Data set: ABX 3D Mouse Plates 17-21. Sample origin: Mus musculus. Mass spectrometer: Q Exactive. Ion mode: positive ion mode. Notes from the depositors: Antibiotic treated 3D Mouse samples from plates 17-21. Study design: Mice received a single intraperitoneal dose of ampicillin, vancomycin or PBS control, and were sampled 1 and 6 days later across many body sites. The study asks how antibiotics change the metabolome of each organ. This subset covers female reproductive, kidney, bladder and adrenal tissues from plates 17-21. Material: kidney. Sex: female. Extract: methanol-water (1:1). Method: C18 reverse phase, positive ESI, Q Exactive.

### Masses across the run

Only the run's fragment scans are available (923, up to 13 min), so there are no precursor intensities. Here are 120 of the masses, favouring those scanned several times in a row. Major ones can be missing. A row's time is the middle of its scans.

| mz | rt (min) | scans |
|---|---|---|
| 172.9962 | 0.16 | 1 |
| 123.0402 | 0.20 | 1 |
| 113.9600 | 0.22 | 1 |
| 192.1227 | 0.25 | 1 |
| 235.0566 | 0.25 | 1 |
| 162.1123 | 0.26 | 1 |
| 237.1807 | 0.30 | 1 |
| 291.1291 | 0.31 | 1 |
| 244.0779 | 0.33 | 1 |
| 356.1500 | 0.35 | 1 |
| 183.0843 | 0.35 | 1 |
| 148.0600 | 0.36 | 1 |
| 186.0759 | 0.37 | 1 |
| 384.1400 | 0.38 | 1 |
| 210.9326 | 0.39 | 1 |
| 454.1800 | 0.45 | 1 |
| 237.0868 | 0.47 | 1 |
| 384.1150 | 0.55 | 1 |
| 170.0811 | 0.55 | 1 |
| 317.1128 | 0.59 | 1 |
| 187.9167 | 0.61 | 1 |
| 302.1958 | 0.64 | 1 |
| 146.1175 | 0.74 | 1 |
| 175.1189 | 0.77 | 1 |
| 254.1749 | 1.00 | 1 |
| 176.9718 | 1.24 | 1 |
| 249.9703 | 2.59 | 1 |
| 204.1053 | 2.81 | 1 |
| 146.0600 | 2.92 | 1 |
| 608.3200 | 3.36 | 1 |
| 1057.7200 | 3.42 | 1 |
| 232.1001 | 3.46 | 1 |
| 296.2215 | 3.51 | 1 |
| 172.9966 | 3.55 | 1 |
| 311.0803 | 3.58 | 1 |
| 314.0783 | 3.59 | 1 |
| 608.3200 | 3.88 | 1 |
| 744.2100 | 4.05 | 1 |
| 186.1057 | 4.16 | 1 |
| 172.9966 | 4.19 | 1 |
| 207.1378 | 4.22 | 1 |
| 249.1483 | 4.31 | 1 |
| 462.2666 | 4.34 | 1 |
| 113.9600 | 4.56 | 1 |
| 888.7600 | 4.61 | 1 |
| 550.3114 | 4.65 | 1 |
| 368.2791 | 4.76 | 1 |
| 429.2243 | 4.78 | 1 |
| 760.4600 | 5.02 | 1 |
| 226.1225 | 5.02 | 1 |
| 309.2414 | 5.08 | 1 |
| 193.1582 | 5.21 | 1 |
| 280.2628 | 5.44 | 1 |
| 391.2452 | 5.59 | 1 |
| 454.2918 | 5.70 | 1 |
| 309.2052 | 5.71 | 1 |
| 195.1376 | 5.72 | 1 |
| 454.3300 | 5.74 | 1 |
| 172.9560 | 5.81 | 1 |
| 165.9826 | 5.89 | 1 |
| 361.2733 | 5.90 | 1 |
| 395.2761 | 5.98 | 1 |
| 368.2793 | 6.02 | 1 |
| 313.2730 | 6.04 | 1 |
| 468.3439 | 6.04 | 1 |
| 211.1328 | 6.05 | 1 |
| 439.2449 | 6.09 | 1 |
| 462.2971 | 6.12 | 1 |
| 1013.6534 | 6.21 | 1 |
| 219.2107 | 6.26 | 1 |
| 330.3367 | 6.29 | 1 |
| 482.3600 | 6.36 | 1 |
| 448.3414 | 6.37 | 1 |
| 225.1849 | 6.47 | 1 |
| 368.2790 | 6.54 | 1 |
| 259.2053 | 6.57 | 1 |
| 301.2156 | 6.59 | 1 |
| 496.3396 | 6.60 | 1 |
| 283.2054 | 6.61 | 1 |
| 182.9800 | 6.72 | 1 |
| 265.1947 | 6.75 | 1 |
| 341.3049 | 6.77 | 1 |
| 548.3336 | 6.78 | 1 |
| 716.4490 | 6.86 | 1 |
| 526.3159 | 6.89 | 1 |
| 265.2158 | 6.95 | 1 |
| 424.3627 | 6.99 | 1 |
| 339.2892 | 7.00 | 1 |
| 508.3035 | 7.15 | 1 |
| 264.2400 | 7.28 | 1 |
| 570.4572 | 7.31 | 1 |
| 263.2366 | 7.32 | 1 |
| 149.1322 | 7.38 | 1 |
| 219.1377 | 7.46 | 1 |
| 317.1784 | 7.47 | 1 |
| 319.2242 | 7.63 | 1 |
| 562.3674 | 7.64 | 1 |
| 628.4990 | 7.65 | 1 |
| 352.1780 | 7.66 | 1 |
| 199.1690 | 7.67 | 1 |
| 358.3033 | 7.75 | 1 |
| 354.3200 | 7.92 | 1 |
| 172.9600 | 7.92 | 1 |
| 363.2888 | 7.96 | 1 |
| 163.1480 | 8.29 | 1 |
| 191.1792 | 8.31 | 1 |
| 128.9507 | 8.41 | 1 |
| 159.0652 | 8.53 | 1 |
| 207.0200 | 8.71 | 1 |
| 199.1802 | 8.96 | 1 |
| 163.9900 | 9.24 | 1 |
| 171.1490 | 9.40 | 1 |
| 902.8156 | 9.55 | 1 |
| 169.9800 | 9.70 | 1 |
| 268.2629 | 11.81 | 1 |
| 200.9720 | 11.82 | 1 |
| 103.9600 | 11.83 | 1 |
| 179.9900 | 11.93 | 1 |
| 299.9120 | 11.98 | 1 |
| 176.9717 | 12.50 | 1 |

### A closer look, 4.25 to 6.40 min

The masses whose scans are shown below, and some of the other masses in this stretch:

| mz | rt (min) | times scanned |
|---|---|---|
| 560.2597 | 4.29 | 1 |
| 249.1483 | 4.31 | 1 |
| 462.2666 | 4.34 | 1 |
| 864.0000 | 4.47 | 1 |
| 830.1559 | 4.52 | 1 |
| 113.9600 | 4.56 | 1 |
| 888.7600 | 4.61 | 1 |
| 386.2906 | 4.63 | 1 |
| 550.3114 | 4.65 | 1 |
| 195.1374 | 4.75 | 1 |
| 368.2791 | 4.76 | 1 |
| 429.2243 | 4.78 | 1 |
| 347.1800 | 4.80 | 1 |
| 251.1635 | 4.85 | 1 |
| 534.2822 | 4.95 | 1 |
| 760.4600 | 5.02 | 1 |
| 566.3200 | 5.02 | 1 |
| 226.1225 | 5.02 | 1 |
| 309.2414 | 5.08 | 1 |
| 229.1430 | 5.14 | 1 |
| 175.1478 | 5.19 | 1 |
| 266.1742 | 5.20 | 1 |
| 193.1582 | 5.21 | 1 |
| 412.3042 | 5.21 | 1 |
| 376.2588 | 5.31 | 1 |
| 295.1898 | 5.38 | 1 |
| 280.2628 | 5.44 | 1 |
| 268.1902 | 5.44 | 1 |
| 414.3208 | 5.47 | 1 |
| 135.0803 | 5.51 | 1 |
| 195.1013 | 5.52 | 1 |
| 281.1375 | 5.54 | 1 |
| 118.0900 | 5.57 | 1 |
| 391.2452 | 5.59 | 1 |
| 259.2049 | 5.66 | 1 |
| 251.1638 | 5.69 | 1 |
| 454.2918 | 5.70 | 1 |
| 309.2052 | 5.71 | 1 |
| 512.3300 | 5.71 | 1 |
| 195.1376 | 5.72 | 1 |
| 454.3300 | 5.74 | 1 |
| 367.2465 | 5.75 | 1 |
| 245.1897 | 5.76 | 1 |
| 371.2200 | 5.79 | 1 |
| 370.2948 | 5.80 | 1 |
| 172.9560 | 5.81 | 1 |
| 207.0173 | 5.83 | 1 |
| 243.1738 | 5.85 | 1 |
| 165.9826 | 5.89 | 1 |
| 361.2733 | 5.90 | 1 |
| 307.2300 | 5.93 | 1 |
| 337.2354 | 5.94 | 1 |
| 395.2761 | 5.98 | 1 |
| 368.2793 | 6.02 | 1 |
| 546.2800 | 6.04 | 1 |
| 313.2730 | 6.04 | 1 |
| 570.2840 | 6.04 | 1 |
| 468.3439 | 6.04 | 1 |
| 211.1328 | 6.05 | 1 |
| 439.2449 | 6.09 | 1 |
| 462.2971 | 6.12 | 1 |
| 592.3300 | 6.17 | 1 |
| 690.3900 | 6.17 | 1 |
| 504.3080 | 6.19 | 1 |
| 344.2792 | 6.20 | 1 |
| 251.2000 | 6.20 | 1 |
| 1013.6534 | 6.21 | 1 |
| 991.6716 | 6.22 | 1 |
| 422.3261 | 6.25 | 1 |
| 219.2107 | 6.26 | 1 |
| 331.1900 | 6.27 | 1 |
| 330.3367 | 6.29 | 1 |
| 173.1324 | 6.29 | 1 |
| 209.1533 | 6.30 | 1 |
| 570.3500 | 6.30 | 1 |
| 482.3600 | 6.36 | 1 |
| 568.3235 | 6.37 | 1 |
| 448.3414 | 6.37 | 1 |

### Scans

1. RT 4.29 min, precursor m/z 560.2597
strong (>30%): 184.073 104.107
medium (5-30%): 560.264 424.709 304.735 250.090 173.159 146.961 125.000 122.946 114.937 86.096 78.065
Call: Fragments with one fitting formula: 104.107 C5H14NO+, 86.096 C5H12N+. No confident formula. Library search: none.

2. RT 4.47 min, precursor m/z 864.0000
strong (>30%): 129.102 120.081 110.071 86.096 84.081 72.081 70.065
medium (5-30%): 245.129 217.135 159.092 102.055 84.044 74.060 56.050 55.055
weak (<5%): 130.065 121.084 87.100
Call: Fragments with one fitting formula: 159.092 C10H11N2+, 129.102 C6H13N2O+, 120.081 C8H10N+, 110.071 C5H8N3+, 102.055 C4H8NO2+, 86.096 C5H12N+, 84.081 C5H10N+, 84.044 C4H6NO+, 74.060 C3H8NO+, 72.081 C4H10N+, 70.065 C4H8N+. No confident formula. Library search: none.

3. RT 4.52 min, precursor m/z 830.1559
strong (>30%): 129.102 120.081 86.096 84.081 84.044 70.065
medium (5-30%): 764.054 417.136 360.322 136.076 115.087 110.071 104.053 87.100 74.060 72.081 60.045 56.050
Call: Fragments with one fitting formula: 136.076 C8H10NO+, 129.102 C6H13N2O+, 120.081 C8H10N+, 115.087 C5H11N2O+, 110.071 C5H8N3+, 86.096 C5H12N+, 84.081 C5H10N+, 84.044 C4H6NO+, 74.060 C3H8NO+, 72.081 C4H10N+, 70.065 C4H8N+, 60.045 C2H6NO+. No confident formula. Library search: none.

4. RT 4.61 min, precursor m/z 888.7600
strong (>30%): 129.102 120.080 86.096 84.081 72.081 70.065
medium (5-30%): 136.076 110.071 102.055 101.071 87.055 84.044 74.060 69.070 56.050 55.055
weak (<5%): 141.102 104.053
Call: Fragments with one fitting formula: 136.076 C8H10NO+, 129.102 C6H13N2O+, 120.080 C8H10N+, 110.071 C5H8N3+, 102.055 C4H8NO2+, 101.071 C4H9N2O+, 87.055 C3H7N2O+, 86.096 C5H12N+, 84.081 C5H10N+, 84.044 C4H6NO+, 74.060 C3H8NO+, 72.081 C4H10N+, 70.065 C4H8N+, 69.070 C5H9+, 56.050 C3H6N+, 55.055 C4H7+. No confident formula. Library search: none.

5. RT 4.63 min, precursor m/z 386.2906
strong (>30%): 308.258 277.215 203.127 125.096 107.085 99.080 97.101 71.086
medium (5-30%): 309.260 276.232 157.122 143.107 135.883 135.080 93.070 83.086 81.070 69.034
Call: Ranked ion formulas (unconfirmed): C21H40NO5+ 0.50. Assuming C21H40NO5+: peaks explained: 308.258 C19H34NO2+, 277.215 C18H29O2+, 276.232 C18H30NO+, 203.127 C10H19O4+, 157.122 C9H17O2+, 143.107 C8H15O2+, 135.080 C9H11O+, 125.096 C8H13O+, 107.085 C8H11+, 99.080 C6H11O+, 97.101 C7H13+, 93.070 C7H9+, 83.086 C6H11+, 81.070 C6H9+, 71.086 C5H11+, 69.034 C4H5O+. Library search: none.

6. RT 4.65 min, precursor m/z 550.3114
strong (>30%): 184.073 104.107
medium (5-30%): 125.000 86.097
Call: Ion formula C26H49NO9P+; adduct and structure open.
Fragment ions:
  m/z 184.073 C5H15NO4P+
  m/z 125.000 C2H6O4P+
  m/z 104.107 C5H14NO+
  m/z 86.097 C5H12N+

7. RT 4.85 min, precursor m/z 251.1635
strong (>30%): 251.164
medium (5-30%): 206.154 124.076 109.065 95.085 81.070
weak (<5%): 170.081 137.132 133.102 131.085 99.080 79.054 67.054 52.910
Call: Best ion formula, uncertain: C15H23O3+.
Fragment ions:
  m/z 251.164 C15H23O3+ precursor
  m/z 137.132 C10H17+
  m/z 133.102 C10H13+
  m/z 131.085 C10H11+
  m/z 109.065 C7H9O+
  m/z 99.080 C6H11O+
  m/z 95.085 C7H11+
  m/z 81.070 C6H9+
  m/z 79.054 C6H7+
  m/z 67.054 C5H7+

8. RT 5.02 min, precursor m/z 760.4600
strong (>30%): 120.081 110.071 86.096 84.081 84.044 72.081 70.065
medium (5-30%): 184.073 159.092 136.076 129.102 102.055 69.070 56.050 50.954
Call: Ion formula C38H62N7O9+; adduct and structure open.
Fragment ions:
  m/z 159.092 C10H11N2+
  m/z 136.076 C8H10NO+
  m/z 129.102 C6H13N2O+
  m/z 120.081 C8H10N+
  m/z 110.071 C5H8N3+
  m/z 102.055 C4H8NO2+
  m/z 86.096 C5H12N+
  m/z 84.081 C5H10N+
  m/z 84.044 C4H6NO+
  m/z 72.081 C4H10N+
  m/z 70.065 C4H8N+
  m/z 69.070 C5H9+
  m/z 56.050 C3H6N+

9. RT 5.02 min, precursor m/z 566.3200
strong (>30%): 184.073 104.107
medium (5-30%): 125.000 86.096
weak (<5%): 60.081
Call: Ion formula C28H50NNaO7P+; adduct and structure open. Likely class: Glycerophospholipids.
Fragment ions:
  m/z 104.107 C5H14NO+
  m/z 86.096 C5H12N+

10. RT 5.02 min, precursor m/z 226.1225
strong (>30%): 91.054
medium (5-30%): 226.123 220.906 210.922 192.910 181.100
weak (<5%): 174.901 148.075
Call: Ion formula C15H16NO+; adduct and structure open.
Fragment ions:
  m/z 226.123 C15H16NO+ precursor
  m/z 181.100 C14H13+
  m/z 91.054 C7H7+

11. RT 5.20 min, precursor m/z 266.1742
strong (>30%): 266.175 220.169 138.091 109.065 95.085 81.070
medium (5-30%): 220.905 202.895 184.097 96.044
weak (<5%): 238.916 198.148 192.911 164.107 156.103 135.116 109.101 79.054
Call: Ion formula C15H24NO3+; adduct and structure open.
Fragment ions:
  m/z 266.175 C15H24NO3+ precursor
  m/z 220.169 C14H22NO+
  m/z 198.148 C11H20NO2+
  m/z 184.097 C9H14NO3+
  m/z 164.107 C10H14NO+
  m/z 156.103 C8H14NO2+
  m/z 138.091 C8H12NO+
  m/z 135.116 C10H15+
  m/z 109.101 C8H13+
  m/z 109.065 C7H9O+
  m/z 96.044 C5H6NO+
  m/z 95.085 C7H11+
  m/z 81.070 C6H9+
  m/z 79.054 C6H7+

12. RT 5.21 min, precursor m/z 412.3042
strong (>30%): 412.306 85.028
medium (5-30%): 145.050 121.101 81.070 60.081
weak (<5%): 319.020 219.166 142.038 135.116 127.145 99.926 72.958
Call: Lipid: CAR 16:2;O (C23H41NO5, [M+H]+). Only the carbons, unsaturation and extra oxygens of the chain are known.
Fragment ions:
  m/z 412.306 C23H42NO5+ precursor
  m/z 145.050 C6H9O4+
  m/z 121.101 C9H13+
  m/z 85.028 C4H5O2+
  m/z 81.070 C6H9+
  m/z 60.081 C3H10N+

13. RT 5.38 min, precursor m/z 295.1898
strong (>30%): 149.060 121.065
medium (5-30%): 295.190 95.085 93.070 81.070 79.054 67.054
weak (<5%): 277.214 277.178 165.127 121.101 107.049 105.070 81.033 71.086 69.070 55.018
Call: Ion formula C17H27O4+; adduct and structure open.
Fragment ions:
  m/z 295.190 C17H27O4+ precursor
  m/z 149.060 C9H9O2+
  m/z 121.065 C8H9O+
  m/z 107.049 C7H7O+
  m/z 105.070 C8H9+
  m/z 95.085 C7H11+
  m/z 93.070 C7H9+
  m/z 81.070 C6H9+
  m/z 79.054 C6H7+
  m/z 71.086 C5H11+
  m/z 69.070 C5H9+
  m/z 67.054 C5H7+
  m/z 55.018 C3H3O+

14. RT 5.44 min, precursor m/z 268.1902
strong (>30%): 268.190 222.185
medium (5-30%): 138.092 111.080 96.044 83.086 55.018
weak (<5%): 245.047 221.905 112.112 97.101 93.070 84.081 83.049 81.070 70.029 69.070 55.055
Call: Likely formula C15H25NO3 ([M+H]+, ion C15H26NO3+). Likely class: Carboxylic acids and derivatives.
Fragment ions:
  m/z 268.190 C15H26NO3+ precursor
  m/z 222.185 C14H24NO+
  m/z 138.092 C8H12NO+
  m/z 112.112 C7H14N+
  m/z 111.080 C7H11O+
  m/z 97.101 C7H13+
  m/z 96.044 C5H6NO+
  m/z 93.070 C7H9+
  m/z 84.081 C5H10N+
  m/z 83.086 C6H11+
  m/z 83.049 C5H7O+
  m/z 81.070 C6H9+
  m/z 70.029 C3H4NO+
  m/z 69.070 C5H9+
  m/z 55.055 C4H7+
  m/z 55.018 C3H3O+

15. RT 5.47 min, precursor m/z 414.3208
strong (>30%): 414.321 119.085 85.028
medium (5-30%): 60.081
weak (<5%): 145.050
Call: Lipid: CAR 16:1;O (C23H43NO5, [M+H]+). The places of the oxygens and of any double bond are not determined.
Fragment ions:
  m/z 414.321 C23H44NO5+ precursor
  m/z 145.050 C6H9O4+
  m/z 119.085 C9H11+
  m/z 85.028 C4H5O2+
  m/z 60.081 C3H10N+

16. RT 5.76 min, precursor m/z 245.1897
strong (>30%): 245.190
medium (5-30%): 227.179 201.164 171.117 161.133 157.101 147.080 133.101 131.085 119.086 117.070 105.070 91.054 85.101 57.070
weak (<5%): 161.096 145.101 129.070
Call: Ion formula C17H25O+; adduct and structure open.
Structure candidates for C17H26O2 [M+H-H2O]+, most likely first:
  5-(4-hexylphenyl)pentanoic acid, CCCCCCc1ccc(CCCCC(=O)O)cc1 6%
  6-(4-pentylphenyl)hexanoic acid, CCCCCc1ccc(CCCCCC(=O)O)cc1 5%
  other 89%
Fragment ions:
  m/z 245.190 C17H25O+ precursor
  m/z 227.179 C17H23+
  m/z 201.164 C15H21+
  m/z 171.117 C13H15+
  m/z 161.133 C12H17+
  m/z 161.096 C11H13O+
  m/z 157.101 C12H13+
  m/z 147.080 C10H11O+
  m/z 145.101 C11H13+
  m/z 133.101 C10H13+
  m/z 131.085 C10H11+
  m/z 129.070 C10H9+
  m/z 119.086 C9H11+
  m/z 117.070 C9H9+
  m/z 105.070 C8H9+
  m/z 91.054 C7H7+
  m/z 85.101 C6H13+
  m/z 57.070 C4H9+

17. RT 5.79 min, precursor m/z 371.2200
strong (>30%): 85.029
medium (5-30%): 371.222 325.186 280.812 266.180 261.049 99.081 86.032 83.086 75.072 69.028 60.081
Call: Best ion formula, uncertain: C21H32NaO4+. Another ion of the same compound would help confirm this.
Fragment ions:
  m/z 371.222 C21H32NaO4+ precursor
  m/z 99.081 C6H11O+
  m/z 85.029 C4H5O2+
  m/z 83.086 C6H11+

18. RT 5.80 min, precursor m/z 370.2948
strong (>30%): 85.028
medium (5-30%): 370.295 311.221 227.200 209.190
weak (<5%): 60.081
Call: Lipid: CAR 14:1 (C21H39NO4, [M+H]+).
Fragment ions:
  m/z 370.295 C21H40NO4+ precursor
  m/z 311.221 C18H31O4+
  m/z 227.200 C14H27O2+
  m/z 209.190 C14H25O+
  m/z 85.028 C4H5O2+

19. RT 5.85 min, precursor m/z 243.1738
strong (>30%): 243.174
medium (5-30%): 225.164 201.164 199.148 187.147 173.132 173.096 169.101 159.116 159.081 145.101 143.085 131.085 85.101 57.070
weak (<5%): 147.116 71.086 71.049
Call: Ion formula C17H23O+; adduct and structure open.
Fragment ions:
  m/z 243.174 C17H23O+ precursor
  m/z 225.164 C17H21+
  m/z 201.164 C15H21+
  m/z 199.148 C15H19+
  m/z 187.147 C14H19+
  m/z 173.132 C13H17+
  m/z 173.096 C12H13O+
  m/z 169.101 C13H13+
  m/z 159.116 C12H15+
  m/z 159.081 C11H11O+
  m/z 147.116 C11H15+
  m/z 145.101 C11H13+
  m/z 143.085 C11H11+
  m/z 131.085 C10H11+
  m/z 85.101 C6H13+
  m/z 71.086 C5H11+
  m/z 71.049 C4H7O+
  m/z 57.070 C4H9+

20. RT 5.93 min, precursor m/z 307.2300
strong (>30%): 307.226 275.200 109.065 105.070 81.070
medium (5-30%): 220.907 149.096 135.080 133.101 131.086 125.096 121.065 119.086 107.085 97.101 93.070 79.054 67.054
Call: Fragments with one fitting formula: 107.085 C8H11+, 105.070 C8H9+, 97.101 C7H13+, 93.070 C7H9+, 81.070 C6H9+, 79.054 C6H7+, 67.054 C5H7+. No confident formula. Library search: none.

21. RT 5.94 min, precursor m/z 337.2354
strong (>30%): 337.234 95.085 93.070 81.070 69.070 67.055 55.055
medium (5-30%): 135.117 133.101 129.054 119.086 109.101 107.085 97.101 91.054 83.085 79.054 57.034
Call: Best ion formula, uncertain: C18H34NaO4+.
Fragment ions:
  m/z 337.234 C18H34NaO4+ precursor
  m/z 135.117 C10H15+
  m/z 133.101 C10H13+
  m/z 129.054 C6H9O3+
  m/z 119.086 C9H11+
  m/z 109.101 C8H13+
  m/z 107.085 C8H11+
  m/z 97.101 C7H13+
  m/z 95.085 C7H11+
  m/z 93.070 C7H9+
  m/z 91.054 C7H7+
  m/z 83.085 C6H11+
  m/z 81.070 C6H9+
  m/z 79.054 C6H7+
  m/z 69.070 C5H9+
  m/z 67.055 C5H7+
  m/z 57.034 C3H5O+
  m/z 55.055 C4H7+

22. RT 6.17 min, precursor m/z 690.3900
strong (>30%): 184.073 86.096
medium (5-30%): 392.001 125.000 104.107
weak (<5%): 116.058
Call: Fragments with one fitting formula: 104.107 C5H14NO+, 86.096 C5H12N+. No confident formula. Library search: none.

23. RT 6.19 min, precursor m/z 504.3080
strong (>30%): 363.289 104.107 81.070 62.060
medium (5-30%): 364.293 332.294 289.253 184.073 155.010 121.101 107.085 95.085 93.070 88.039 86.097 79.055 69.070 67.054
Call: Ion formula C25H47NO7P+; adduct and structure open. Likely class: Glycerophospholipids.
Fragment ions:
  m/z 363.289 C23H39O3+
  m/z 332.294 C22H38NO+
  m/z 289.253 C20H33O+
  m/z 184.073 C5H15NO4P+
  m/z 155.010 C3H8O5P+
  m/z 121.101 C9H13+
  m/z 107.085 C8H11+
  m/z 104.107 C5H14NO+
  m/z 95.085 C7H11+
  m/z 93.070 C7H9+
  m/z 88.039 C3H6NO2+
  m/z 86.097 C5H12N+
  m/z 81.070 C6H9+
  m/z 79.055 C6H7+
  m/z 69.070 C5H9+
  m/z 67.054 C5H7+
  m/z 62.060 C2H8NO+

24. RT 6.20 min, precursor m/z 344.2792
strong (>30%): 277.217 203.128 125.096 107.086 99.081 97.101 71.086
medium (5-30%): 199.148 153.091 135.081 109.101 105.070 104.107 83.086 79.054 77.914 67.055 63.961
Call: Best ion formula, uncertain: C19H38NO4+.
Fragment ions:
  m/z 277.217 C18H29O2+
  m/z 203.128 C10H19O4+
  m/z 153.091 C9H13O2+
  m/z 135.081 C9H11O+
  m/z 125.096 C8H13O+
  m/z 109.101 C8H13+
  m/z 107.086 C8H11+
  m/z 105.070 C8H9+
  m/z 99.081 C6H11O+
  m/z 97.101 C7H13+
  m/z 83.086 C6H11+
  m/z 79.054 C6H7+
  m/z 71.086 C5H11+
  m/z 67.055 C5H7+

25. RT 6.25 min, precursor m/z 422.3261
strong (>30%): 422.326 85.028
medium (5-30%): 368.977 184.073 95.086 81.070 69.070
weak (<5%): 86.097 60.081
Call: Ion formula C25H44NO4+; adduct and structure open.
Fragment ions:
  m/z 422.326 C25H44NO4+ precursor
  m/z 95.086 C7H11+
  m/z 85.028 C4H5O2+
  m/z 81.070 C6H9+
  m/z 69.070 C5H9+
  m/z 60.081 C3H10N+

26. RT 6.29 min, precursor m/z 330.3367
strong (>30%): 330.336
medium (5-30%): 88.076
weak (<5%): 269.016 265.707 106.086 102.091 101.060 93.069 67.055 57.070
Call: Best ion formula, uncertain: C20H44NO2+.
Fragment ions:
  m/z 330.336 C20H44NO2+ precursor
  m/z 106.086 C4H12NO2+
  m/z 102.091 C5H12NO+
  m/z 101.060 C5H9O2+
  m/z 93.069 C7H9+
  m/z 88.076 C4H10NO+
  m/z 67.055 C5H7+
  m/z 57.070 C4H9+

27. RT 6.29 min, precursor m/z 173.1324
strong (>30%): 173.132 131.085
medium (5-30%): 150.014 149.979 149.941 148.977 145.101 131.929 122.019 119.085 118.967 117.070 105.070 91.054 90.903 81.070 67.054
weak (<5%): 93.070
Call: Ion formula C13H17+; adduct and structure open.
Fragment ions:
  m/z 173.132 C13H17+ precursor
  m/z 145.101 C11H13+
  m/z 131.085 C10H11+
  m/z 119.085 C9H11+
  m/z 117.070 C9H9+
  m/z 105.070 C8H9+
  m/z 93.070 C7H9+
  m/z 91.054 C7H7+
  m/z 81.070 C6H9+
  m/z 67.054 C5H7+

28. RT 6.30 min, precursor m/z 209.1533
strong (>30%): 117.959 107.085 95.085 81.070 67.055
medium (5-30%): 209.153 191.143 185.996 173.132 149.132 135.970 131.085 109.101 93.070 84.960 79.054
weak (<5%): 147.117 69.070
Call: Ion formula C13H21O2+; adduct and structure open.
Fragment ions:
  m/z 209.153 C13H21O2+ precursor
  m/z 191.143 C13H19O+
  m/z 173.132 C13H17+
  m/z 149.132 C11H17+
  m/z 147.117 C11H15+
  m/z 131.085 C10H11+
  m/z 109.101 C8H13+
  m/z 107.085 C8H11+
  m/z 95.085 C7H11+
  m/z 93.070 C7H9+
  m/z 81.070 C6H9+
  m/z 79.054 C6H7+
  m/z 69.070 C5H9+
  m/z 67.055 C5H7+

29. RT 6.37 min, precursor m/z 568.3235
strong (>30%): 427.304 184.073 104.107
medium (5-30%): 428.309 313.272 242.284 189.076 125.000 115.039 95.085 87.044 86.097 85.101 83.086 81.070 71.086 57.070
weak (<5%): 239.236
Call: Ion formula C26H51NO10P+; adduct and structure open.
Fragment ions:
  m/z 427.304 C24H43O6+
  m/z 313.272 C19H37O3+
  m/z 242.284 C16H36N+
  m/z 239.236 C16H31O+
  m/z 189.076 C8H13O5+
  m/z 184.073 C5H15NO4P+
  m/z 125.000 C2H6O4P+
  m/z 115.039 C5H7O3+
  m/z 104.107 C5H14NO+
  m/z 95.085 C7H11+
  m/z 87.044 C4H7O2+
  m/z 86.097 C5H12N+
  m/z 85.101 C6H13+
  m/z 83.086 C6H11+
  m/z 81.070 C6H9+
  m/z 71.086 C5H11+
  m/z 57.070 C4H9+

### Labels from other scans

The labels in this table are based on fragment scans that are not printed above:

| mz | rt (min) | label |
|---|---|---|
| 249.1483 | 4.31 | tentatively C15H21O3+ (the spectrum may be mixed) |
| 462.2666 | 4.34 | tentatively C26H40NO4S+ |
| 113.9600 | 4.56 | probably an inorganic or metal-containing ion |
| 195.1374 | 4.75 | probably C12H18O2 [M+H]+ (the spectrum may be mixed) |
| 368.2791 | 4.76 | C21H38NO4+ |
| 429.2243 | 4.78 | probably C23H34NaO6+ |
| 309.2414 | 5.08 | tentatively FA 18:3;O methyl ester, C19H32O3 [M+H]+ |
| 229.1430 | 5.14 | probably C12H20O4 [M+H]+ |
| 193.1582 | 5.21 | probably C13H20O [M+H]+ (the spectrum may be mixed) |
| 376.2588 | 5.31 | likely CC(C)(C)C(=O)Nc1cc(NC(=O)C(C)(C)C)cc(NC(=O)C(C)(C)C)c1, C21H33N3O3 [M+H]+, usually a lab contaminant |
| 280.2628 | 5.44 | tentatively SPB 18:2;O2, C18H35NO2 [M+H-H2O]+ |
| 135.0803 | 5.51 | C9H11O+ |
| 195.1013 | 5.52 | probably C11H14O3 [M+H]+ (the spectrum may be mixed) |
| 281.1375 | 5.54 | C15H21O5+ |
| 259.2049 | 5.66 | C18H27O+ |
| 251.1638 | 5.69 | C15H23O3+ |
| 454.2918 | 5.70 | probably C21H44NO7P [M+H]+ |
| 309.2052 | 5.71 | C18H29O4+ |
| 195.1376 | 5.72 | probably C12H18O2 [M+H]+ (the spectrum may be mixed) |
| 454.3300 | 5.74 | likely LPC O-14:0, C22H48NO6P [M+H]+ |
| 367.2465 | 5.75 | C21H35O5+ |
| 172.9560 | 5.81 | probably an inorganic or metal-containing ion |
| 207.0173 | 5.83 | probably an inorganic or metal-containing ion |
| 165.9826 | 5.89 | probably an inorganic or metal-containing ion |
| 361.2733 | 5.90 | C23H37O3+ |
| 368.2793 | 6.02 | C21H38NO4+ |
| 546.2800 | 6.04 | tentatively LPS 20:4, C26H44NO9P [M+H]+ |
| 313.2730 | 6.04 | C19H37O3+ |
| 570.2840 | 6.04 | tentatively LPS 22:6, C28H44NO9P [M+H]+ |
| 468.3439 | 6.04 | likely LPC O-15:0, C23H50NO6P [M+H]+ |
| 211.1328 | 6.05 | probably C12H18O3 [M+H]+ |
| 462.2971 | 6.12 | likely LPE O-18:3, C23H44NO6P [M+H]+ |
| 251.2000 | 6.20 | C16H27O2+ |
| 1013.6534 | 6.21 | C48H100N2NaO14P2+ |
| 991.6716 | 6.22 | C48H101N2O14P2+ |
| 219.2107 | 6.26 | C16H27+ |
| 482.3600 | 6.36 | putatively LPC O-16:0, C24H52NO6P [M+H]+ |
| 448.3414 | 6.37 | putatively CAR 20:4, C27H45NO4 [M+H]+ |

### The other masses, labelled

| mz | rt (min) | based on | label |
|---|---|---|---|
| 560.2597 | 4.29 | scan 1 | unknown |
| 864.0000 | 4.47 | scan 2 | unknown |
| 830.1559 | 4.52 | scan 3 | unknown |
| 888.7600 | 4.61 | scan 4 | unknown |
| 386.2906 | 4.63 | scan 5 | unknown |
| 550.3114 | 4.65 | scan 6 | C26H49NO9P+ |
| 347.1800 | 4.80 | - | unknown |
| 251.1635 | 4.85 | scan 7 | tentatively C15H23O3+ |
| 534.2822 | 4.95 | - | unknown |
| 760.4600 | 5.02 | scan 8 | C38H62N7O9+ |
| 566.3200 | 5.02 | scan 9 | C28H50NNaO7P+ |
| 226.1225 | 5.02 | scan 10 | C15H16NO+ |
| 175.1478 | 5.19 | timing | probably [M+H-H2O]+ of the molecule that gives 193.1582 (C13H20O) |
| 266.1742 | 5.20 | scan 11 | C15H24NO3+ |
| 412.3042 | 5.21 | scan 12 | CAR 16:2;O, C23H41NO5 [M+H]+ |
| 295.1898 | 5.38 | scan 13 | C17H27O4+ |
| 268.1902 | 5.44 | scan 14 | probably C15H25NO3 [M+H]+ |
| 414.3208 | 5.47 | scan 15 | CAR 16:1;O, C23H43NO5 [M+H]+ |
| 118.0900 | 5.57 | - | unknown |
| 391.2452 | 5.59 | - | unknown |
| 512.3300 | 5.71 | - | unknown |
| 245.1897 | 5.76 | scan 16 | C17H25O+ |
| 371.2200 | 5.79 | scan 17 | tentatively C21H32NaO4+ |
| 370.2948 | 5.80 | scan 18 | CAR 14:1, C21H39NO4 [M+H]+ |
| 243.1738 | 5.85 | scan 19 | C17H23O+ |
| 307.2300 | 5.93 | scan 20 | unknown |
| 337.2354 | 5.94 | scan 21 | tentatively C18H34NaO4+ |
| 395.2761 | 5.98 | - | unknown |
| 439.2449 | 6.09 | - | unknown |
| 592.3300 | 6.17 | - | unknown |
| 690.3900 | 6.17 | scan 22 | unknown |
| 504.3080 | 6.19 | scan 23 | C25H47NO7P+ |
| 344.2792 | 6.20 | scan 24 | tentatively C19H38NO4+ |
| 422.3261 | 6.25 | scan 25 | C25H44NO4+ |
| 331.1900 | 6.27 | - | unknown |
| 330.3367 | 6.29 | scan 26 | tentatively C20H44NO2+ |
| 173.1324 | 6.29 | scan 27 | C13H17+ |
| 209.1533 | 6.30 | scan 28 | C13H21O2+ |
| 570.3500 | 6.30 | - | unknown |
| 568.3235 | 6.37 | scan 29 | C26H51NO10P+ |

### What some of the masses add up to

- At 5.21 min, 2 masses probably come from one molecule, C13H20O: 193.1582 [M+H]+ and 175.1478 [M+H-H2O]+.